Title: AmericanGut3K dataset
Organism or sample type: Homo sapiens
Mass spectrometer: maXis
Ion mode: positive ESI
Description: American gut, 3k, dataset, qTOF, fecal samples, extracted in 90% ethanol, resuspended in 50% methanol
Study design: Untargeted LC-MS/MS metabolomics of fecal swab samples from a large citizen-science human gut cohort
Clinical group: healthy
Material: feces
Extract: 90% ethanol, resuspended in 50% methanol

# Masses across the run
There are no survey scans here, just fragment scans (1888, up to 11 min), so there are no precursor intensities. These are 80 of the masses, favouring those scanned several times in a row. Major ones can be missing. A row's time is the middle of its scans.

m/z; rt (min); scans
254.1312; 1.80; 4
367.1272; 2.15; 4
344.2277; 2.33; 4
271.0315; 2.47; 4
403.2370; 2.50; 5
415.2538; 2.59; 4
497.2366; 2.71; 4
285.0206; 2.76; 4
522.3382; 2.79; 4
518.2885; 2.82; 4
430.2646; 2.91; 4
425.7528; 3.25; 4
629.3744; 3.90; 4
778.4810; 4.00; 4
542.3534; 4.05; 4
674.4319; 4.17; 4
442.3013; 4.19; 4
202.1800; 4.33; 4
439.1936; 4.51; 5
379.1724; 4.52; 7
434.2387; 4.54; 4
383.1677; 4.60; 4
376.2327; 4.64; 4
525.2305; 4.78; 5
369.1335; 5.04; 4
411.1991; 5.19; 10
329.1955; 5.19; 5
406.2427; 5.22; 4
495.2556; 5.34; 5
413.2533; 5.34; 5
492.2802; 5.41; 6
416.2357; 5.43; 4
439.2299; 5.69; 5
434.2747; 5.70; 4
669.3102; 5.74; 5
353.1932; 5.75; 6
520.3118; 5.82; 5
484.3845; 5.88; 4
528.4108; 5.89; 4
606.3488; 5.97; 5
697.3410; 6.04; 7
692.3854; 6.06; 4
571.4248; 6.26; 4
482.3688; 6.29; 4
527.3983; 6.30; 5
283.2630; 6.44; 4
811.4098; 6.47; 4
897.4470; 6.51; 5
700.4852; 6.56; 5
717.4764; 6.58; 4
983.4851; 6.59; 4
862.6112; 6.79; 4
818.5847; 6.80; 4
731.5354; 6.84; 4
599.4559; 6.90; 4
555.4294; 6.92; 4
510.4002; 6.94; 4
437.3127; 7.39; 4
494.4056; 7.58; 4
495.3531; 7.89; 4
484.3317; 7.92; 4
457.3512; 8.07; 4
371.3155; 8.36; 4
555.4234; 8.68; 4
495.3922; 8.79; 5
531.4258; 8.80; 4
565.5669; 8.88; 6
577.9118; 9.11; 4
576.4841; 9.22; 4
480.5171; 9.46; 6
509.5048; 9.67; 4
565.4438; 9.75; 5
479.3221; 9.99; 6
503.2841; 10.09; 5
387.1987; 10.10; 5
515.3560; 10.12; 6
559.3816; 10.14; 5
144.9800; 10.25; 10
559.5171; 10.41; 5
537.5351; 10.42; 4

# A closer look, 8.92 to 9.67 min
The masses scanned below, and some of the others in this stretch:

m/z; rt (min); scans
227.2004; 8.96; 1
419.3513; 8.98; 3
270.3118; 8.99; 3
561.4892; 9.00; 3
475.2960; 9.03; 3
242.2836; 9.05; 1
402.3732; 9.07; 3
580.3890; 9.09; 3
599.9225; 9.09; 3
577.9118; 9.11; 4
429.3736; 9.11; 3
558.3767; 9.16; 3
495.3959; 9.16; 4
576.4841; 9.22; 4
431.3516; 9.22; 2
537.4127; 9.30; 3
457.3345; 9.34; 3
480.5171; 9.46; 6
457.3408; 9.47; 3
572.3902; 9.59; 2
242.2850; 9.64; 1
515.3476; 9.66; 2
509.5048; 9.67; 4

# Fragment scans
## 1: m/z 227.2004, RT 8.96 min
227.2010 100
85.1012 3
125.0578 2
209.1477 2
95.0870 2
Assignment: Ion C14H27O2+, likely [M+H]+ of C14H26O2; structure open.

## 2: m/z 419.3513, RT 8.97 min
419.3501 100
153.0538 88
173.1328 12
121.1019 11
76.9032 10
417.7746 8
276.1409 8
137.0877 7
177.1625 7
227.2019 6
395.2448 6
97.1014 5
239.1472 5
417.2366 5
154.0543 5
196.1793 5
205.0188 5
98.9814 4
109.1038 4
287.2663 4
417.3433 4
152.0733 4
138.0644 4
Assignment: Best ion formula, uncertain: C27H47O3+.
Candidates for C27H46O3 [M+H]+, with the chance of each:
- methyl 4-nonadecoxybenzoate, CCCCCCCCCCCCCCCCCCCOc1ccc(C(=O)OC)cc1, p=0.12
- butyl (Z)-2-(furan-2-ylmethyl)octadec-9-enoate, CCCCCCCCC=CCCCCCCC(Cc1ccco1)C(=O)OCCCC, p=0.03
- other, p=0.85
Peak formulas, by exact mass:
- 97.1014 = C7H13+
- 121.1019 = C9H13+
- 153.0538 = C8H9O3+
- 173.1328 = C13H17+
- 177.1625 = C13H21+
- 419.3501 = precursor

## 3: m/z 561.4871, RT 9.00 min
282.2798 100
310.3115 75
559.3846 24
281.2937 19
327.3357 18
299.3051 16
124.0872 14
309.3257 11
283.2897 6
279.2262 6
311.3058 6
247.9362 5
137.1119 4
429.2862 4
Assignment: Best ion formula, uncertain: C36H65O4+. A better scan would help confirm this. Some main peaks are unassigned, so the spectrum may be mixed.

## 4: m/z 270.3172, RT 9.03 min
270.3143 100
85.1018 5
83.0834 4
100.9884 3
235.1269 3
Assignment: Ion formula C18H40N+; adduct and structure open. A better scan would help confirm this.

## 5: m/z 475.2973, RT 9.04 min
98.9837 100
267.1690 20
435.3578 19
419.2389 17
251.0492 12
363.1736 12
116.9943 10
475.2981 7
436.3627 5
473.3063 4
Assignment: Best ion formula, uncertain: C28H44O4P+. A better scan would help confirm this.
Candidates for C28H43O4P [M+H]+, with the chance of each:
- CC(C)(C)CC(C)(C)c1ccc(OP(=O)(O)Oc2ccc(C(C)(C)CC(C)(C)C)cc2)cc1, p=0.12
- bis(2,4-ditert-butylphenyl) hydrogen phosphate, CC(C)(C)c1ccc(OP(=O)(O)Oc2ccc(C(C)(C)C)cc2C(C)(C)C)c(C(C)(C)C)c1, p=0.04
- other, p=0.84
Peak formulas, by exact mass:
- 98.9837 = H4O4P+
- 475.2981 = precursor

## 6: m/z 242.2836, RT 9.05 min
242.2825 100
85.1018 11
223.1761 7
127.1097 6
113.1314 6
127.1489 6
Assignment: Ion formula C16H36N+; adduct and structure open.

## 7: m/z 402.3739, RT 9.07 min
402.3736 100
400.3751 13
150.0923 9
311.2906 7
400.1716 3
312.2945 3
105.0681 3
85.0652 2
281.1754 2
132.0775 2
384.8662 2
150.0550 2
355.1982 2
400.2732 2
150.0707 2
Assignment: Best ion formula, uncertain: C27H48NO+. A better scan would help confirm this.

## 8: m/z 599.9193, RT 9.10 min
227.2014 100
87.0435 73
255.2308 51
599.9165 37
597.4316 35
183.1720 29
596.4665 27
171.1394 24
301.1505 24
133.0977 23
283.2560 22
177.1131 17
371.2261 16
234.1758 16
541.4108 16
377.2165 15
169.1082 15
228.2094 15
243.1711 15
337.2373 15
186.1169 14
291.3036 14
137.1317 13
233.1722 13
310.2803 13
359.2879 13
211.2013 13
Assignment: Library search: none. No confident formula. Low-mass fragments fit 137.1317 C10H17+, 87.0435 C4H7O2+.

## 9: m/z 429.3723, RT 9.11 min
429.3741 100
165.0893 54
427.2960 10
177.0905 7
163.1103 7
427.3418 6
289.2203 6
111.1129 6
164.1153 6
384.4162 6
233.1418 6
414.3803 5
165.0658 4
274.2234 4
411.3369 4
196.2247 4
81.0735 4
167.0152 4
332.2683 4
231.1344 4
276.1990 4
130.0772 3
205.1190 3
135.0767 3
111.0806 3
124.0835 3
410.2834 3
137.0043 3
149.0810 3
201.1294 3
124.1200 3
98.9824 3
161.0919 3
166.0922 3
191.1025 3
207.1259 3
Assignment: Ion formula C29H49O2+; adduct and structure open.

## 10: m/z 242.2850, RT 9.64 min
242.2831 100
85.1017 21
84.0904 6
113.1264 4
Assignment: Ion formula C16H36N+; adduct and structure open.
Peak formulas, by exact mass:
- 85.1017 = C6H13+ (loss of C10H23N)
- 242.2831 = precursor

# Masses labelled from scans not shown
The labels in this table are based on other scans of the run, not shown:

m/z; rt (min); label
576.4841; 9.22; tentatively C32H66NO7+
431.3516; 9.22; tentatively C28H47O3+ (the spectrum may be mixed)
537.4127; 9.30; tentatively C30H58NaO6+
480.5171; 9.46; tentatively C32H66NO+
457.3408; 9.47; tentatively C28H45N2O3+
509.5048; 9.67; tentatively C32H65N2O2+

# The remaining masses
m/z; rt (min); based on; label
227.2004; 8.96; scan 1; probably C14H26O2 [M+H]+
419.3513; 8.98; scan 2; tentatively C27H47O3+
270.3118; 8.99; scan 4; probably C18H40N+
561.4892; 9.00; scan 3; tentatively C36H65O4+ (the spectrum may be mixed)
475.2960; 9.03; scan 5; tentatively C28H44O4P+
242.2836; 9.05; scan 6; probably C16H36N+
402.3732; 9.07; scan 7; tentatively C27H48NO+
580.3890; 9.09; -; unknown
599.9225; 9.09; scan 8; unknown
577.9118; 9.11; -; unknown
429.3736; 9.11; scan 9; probably C29H49O2+
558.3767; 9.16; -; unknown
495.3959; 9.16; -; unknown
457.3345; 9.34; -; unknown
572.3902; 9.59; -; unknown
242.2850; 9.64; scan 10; C16H36N+
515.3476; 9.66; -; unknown